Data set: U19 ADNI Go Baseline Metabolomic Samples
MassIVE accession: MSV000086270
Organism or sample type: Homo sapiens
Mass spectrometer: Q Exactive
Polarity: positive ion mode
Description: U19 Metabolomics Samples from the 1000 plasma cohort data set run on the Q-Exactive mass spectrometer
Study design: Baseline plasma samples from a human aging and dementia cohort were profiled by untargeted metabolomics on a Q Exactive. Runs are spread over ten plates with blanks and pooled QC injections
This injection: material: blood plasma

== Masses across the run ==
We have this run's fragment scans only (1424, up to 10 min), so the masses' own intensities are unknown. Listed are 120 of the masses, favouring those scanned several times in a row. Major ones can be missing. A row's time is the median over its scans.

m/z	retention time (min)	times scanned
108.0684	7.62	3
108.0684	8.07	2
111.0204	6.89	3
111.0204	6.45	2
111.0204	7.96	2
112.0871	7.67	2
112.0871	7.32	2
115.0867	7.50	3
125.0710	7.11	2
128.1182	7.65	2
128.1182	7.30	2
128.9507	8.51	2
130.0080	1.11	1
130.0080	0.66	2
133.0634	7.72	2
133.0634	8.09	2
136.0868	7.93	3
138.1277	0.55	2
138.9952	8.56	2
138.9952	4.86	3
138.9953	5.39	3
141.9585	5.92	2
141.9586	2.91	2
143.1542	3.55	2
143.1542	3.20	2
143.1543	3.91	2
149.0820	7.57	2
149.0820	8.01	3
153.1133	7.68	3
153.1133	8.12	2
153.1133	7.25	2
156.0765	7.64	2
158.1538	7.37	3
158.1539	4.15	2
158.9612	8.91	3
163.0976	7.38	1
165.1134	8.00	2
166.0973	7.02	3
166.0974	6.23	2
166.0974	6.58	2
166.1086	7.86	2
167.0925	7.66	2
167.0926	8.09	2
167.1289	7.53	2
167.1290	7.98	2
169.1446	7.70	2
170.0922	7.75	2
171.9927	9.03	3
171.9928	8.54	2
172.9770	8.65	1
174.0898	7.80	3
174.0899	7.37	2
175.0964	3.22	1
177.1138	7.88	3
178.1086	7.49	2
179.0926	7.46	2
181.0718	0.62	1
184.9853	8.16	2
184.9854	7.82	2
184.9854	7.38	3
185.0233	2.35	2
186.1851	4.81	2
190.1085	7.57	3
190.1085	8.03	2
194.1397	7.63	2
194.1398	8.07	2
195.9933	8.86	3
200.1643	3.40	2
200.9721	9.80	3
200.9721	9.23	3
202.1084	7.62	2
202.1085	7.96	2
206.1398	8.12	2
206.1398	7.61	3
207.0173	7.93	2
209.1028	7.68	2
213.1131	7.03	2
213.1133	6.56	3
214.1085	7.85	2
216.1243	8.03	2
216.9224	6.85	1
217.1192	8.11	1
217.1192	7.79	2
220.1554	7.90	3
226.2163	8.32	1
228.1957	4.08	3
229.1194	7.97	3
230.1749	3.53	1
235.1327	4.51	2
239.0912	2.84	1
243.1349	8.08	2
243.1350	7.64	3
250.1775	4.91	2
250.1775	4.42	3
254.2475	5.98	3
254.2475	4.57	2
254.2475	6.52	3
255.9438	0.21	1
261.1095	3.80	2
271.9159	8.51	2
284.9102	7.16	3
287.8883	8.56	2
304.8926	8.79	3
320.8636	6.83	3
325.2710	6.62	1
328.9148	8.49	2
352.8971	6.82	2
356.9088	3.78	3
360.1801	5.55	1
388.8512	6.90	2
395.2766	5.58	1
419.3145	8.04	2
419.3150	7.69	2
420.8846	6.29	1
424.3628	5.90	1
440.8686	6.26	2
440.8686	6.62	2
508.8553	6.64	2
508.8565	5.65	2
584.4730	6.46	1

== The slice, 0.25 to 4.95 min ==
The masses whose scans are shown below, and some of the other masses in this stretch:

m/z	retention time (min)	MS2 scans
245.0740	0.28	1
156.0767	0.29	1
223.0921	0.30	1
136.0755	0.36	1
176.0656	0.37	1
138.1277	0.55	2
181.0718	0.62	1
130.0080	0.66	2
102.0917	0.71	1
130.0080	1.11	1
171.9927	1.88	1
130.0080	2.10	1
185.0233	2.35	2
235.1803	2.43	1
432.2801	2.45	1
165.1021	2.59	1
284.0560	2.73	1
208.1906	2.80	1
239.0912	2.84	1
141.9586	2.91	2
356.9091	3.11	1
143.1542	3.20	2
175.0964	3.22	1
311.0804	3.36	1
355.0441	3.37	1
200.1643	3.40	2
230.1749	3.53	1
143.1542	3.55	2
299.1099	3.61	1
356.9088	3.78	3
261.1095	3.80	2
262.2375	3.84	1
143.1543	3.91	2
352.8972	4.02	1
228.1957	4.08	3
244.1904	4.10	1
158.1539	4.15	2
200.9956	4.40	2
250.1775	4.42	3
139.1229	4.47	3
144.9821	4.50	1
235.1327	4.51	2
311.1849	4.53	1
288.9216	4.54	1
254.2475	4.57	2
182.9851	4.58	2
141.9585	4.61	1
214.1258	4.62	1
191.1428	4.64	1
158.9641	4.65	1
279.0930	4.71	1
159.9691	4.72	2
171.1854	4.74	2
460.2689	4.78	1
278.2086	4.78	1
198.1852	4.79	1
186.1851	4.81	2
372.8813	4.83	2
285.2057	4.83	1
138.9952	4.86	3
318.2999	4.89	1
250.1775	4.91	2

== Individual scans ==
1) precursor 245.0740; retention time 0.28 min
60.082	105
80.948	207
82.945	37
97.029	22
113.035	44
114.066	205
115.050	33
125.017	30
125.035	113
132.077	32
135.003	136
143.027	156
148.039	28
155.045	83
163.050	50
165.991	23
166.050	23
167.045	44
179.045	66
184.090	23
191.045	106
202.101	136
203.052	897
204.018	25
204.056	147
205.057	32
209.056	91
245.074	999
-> Likely formula C7H14N2O6 ([M+Na]+, ion C7H14N2NaO6+). This ion alone may not settle the call. (p = 0.93).
Peak formulas, by exact mass:
- 245.074: C7H14N2NaO6+ (precursor)
- 203.052: C6H12NaO6+ loss of CH2N2
- 167.045: C7H7N2O3+
- 155.045: C6H7N2O3+
- 135.003: C2H3N2O5+ loss of C5H11NaO
- 125.035: C5H5N2O2+
- 113.035: C4H5N2O2+
- 60.082: C3H10N+ loss of C4H4NNaO6

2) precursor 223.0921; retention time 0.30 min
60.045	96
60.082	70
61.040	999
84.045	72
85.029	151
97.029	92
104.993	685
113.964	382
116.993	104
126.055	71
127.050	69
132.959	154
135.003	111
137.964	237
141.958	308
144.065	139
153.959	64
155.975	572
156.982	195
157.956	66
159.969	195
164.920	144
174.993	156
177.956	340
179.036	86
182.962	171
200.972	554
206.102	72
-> Elutes with scan 1, and together they fit one molecule, C7H14N2O6, as [M+Na]+ there and [M+H]+ here. [M+H]+ of C7H14N2O6; best candidate, uncertain: NC(=O)NC1OC(CO)C(O)C(O)C1O. Much of the strong signal is not assigned to this ion.

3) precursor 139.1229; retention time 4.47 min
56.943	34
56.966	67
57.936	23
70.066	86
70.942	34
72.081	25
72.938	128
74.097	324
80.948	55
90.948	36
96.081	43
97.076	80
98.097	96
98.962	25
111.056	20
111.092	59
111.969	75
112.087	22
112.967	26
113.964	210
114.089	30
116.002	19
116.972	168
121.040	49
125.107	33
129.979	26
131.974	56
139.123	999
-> Best ion formula, uncertain: C8H15N2+. The call may need more than this one scan.

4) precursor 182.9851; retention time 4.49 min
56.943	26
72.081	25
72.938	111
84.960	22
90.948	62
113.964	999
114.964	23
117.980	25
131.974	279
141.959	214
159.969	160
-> Likely inorganic or metal-containing ion. (p = 0.80)

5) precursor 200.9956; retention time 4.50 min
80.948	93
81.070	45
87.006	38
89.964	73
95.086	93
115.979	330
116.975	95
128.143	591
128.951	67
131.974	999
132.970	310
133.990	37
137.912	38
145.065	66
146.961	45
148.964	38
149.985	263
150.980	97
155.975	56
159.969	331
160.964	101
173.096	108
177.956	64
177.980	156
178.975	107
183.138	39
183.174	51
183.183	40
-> Likely inorganic or metal-containing ion. (p = 0.80)

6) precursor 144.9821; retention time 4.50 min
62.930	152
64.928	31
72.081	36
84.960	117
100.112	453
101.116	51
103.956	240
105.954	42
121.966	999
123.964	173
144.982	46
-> Likely inorganic or metal-containing ion. (p = 0.80)

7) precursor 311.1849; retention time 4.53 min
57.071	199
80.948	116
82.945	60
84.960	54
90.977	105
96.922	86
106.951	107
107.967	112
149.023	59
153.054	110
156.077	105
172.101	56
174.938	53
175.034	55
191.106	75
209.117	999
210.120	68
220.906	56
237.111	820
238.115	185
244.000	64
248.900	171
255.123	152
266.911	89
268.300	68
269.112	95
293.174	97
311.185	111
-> Likely formula C17H26O5 ([M+H]+, ion C17H27O5+). This scan alone may not settle the call. (p = 0.78).
Peak formulas, by exact mass:
- 311.185: C17H27O5+ (precursor)
- 293.174: C17H25O4+ loss of H2O
- 255.123: C13H19O5+ loss of C4H8
- 237.111: C13H17O4+ loss of C4H10O
- 209.117: C12H17O3+ loss of C5H10O2
- 191.106: C12H15O2+ loss of C5H12O3
- 153.054: C8H9O3+ loss of C9H18O2
- 149.023: C8H5O3+
- 57.071: C4H9+

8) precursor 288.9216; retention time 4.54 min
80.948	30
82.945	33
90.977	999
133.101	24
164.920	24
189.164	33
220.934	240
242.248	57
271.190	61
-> Likely inorganic or metal-containing ion. (p = 0.80)

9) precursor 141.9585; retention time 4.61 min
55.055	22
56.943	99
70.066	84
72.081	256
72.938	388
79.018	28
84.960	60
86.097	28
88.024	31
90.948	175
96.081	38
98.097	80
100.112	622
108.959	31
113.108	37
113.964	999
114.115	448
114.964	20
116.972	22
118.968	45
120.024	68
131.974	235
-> Likely inorganic or metal-containing ion. (p = 0.80)

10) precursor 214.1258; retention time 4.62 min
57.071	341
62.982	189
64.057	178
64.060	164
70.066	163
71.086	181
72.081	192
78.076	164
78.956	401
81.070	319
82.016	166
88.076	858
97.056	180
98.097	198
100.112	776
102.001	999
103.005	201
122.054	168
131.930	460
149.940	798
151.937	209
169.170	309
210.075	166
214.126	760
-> [M+H]+ of C11H19NOS, probably Octhilinone, CCCCCCCCn1sccc1=O. (p = 0.71).
Peak formulas, by exact mass:
- 214.126: C11H20NOS+ (precursor)
- 102.001: C3H4NOS+ loss of C8H16
- 100.112: C6H14N+ loss of C5H6OS
- 98.097: C6H12N+ loss of C5H8OS
- 88.076: C4H10NO+ loss of C7H10S
- 81.070: C6H9+ loss of C5H11NOS
- 72.081: C4H10N+ loss of C7H10OS
- 71.086: C5H11+ (*CCCCC)
- 70.066: C4H8N+ loss of C7H12OS
- 57.071: C4H9+ (*CCCC)
Possible structures for C11H19NOS [M+H]+ (probability):
- Octhilinone, CCCCCCCCn1sccc1=O 0.71
- not listed 0.29

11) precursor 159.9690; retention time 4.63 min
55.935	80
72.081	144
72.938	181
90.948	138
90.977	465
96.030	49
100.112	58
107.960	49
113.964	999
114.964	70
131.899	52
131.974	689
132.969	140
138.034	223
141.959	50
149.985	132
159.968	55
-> Likely inorganic or metal-containing ion. (p = 0.80)

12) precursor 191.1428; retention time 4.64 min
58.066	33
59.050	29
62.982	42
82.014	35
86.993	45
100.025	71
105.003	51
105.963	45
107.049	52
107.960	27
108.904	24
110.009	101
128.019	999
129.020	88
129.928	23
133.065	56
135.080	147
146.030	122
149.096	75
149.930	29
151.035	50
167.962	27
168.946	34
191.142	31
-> Composition C13H19O+; not identified further. This ion alone may not settle the call. Much of the strong signal is not assigned to this ion.

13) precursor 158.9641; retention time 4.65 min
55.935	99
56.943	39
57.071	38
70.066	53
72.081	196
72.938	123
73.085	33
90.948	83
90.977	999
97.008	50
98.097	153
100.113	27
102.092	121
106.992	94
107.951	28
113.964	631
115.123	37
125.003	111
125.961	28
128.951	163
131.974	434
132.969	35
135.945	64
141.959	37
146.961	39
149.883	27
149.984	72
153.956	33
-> Likely salt cluster ion. (p = 0.80)

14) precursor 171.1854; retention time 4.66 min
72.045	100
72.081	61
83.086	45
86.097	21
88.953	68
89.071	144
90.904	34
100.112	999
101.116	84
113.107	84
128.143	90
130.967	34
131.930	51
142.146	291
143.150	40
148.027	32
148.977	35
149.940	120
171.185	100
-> Likely formula C10H22N2 ([M+H]+, ion C10H23N2+). (p = 0.89).
Peak formulas, by exact mass:
- 171.185: C10H23N2+ (precursor)
- 128.143: C8H18N+ loss of C2H5N
- 113.107: C6H13N2+ loss of C4H10
- 100.112: C6H14N+ loss of C4H9N
- 83.086: C6H11+ loss of C4H12N2
- 72.081: C4H10N+ loss of C6H13N
Possible structures for C10H22N2 [M+H]+ (probability):
- N,N,N',N'-tetraethylethene-1,2-diamine, CCN(C=CN(CC)CC)CC 0.17
- not listed 0.83

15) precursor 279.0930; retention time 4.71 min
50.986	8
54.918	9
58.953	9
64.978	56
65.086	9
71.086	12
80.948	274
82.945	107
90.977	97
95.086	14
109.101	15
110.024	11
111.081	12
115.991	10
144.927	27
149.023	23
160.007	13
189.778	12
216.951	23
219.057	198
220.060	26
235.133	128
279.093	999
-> Composition C18H16OP+; not identified further.

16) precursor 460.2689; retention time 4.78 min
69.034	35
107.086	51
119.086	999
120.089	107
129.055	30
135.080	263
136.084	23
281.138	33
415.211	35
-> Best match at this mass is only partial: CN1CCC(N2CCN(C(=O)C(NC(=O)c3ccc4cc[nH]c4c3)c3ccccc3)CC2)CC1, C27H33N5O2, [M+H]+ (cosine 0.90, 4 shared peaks). No confident formula. Low-mass fragments fit 135.080 C9H11O+, 119.086 C9H11+, 107.086 C8H11+.

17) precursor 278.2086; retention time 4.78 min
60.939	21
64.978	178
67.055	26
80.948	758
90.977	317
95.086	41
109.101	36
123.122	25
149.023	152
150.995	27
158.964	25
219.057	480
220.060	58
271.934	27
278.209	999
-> Composition C15H29NNaO2+; not identified further. This ion alone may not settle the call. Much of the strong signal is not assigned to this ion.

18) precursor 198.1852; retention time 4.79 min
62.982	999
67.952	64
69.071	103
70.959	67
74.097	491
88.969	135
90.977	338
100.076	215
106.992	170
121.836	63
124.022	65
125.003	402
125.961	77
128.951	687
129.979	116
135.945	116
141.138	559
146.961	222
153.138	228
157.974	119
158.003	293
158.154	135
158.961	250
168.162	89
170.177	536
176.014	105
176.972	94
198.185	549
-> Best ion formula, uncertain: C12H24NO+. The call may need more than this one scan. Much of the strong signal is not assigned to this ion.

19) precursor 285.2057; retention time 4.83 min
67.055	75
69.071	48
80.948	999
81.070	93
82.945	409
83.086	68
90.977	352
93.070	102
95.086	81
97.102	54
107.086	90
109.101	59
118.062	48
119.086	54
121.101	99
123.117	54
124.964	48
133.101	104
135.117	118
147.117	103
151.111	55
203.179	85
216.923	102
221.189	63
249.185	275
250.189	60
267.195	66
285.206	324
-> Composition C16H29O4+; not identified further. Much of the strong signal is not assigned to this ion.

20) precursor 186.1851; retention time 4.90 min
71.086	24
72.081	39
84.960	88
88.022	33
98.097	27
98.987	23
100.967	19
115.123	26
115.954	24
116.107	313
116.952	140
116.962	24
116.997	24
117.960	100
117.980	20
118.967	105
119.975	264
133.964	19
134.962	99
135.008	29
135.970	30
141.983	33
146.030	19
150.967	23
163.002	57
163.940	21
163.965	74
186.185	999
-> Likely formula C11H23NO ([M+H]+, ion C11H24NO+).

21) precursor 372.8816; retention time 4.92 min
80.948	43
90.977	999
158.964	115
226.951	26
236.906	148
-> Likely inorganic or metal-containing ion. (p = 0.80)

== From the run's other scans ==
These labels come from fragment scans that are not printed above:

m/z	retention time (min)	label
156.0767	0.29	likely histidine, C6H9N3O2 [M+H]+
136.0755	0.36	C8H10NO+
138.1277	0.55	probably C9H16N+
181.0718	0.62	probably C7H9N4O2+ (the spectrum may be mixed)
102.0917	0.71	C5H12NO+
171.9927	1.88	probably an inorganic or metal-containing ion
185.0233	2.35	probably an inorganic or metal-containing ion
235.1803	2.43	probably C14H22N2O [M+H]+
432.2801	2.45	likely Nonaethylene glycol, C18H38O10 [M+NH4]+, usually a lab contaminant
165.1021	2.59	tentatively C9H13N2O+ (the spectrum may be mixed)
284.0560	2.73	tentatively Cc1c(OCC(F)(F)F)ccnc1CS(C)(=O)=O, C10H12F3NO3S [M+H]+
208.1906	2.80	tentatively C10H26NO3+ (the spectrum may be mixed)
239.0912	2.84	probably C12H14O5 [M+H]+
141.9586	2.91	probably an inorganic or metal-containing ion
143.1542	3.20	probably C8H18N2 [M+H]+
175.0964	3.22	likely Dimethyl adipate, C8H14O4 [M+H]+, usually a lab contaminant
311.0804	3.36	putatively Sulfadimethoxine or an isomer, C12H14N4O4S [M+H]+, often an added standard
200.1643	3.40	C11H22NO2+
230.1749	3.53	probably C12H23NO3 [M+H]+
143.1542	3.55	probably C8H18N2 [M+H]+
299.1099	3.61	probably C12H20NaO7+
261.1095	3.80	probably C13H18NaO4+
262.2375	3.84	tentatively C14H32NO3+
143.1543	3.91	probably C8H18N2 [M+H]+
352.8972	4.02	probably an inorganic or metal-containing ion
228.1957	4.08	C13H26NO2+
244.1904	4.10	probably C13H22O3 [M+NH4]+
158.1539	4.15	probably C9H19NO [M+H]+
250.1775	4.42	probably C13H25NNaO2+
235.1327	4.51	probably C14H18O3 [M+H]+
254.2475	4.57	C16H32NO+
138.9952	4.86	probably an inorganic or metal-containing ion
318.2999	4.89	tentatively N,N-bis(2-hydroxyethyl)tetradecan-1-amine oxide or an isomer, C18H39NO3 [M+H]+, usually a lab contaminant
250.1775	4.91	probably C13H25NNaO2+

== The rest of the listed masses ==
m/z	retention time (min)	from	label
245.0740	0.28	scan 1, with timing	probably [M+Na]+ of the molecule that gives 223.0921 (tentatively NC(=O)NC1OC(CO)C(O)C(O)C1O)
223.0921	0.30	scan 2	tentatively NC(=O)NC1OC(CO)C(O)C(O)C1O, C7H14N2O6 [M+H]+ (the spectrum may be mixed)
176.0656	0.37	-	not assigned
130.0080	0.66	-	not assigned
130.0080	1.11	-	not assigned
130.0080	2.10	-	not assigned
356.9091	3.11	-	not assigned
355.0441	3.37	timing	probably [M+2Na-H]+ of the molecule that gives 311.0804 (putatively Sulfadimethoxine or an isomer), often an added standard
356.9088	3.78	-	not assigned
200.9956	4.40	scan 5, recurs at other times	probably an inorganic or metal-containing ion (perhaps background, or a peak's tail)
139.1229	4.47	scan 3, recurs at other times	tentatively C8H15N2+ (perhaps background, or a peak's tail)
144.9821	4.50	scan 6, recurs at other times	probably an inorganic or metal-containing ion (perhaps background, or a peak's tail)
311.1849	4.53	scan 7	probably C17H26O5 [M+H]+
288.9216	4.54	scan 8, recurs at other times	probably an inorganic or metal-containing ion (perhaps background, or a peak's tail)
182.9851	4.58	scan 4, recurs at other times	probably an inorganic or metal-containing ion (perhaps background, or a peak's tail)
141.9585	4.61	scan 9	probably an inorganic or metal-containing ion
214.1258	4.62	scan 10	likely Octhilinone, C11H19NOS [M+H]+, usually a lab contaminant
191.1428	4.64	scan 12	probably C13H19O+ (the spectrum may be mixed)
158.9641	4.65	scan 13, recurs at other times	probably a salt cluster ion (perhaps background, or a peak's tail)
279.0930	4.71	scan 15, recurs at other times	probably C18H16OP+ (perhaps background, or a peak's tail)
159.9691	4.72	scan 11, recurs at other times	probably an inorganic or metal-containing ion (perhaps background, or a peak's tail)
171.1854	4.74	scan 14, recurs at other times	probably C10H22N2 [M+H]+ (perhaps background, or a peak's tail)
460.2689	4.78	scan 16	not assigned
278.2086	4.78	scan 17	probably C15H29NNaO2+ (the spectrum may be mixed)
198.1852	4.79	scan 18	tentatively C12H24NO+ (the spectrum may be mixed)
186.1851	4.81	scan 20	probably C11H23NO [M+H]+
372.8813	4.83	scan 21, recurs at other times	probably an inorganic or metal-containing ion (perhaps background, or a peak's tail)
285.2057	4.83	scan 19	probably C16H29O4+ (the spectrum may be mixed)

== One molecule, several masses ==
- At 0.30 min, 2 masses probably come from one molecule, tentatively NC(=O)NC1OC(CO)C(O)C(O)C1O (C7H14N2O6): 223.0921 [M+H]+ and 245.0740 [M+Na]+.
- At 3.36 min, 2 masses probably come from one molecule, putatively Sulfadimethoxine or an isomer (C12H14N4O4S), often an added standard: 311.0804 [M+H]+ and 355.0441 [M+2Na-H]+.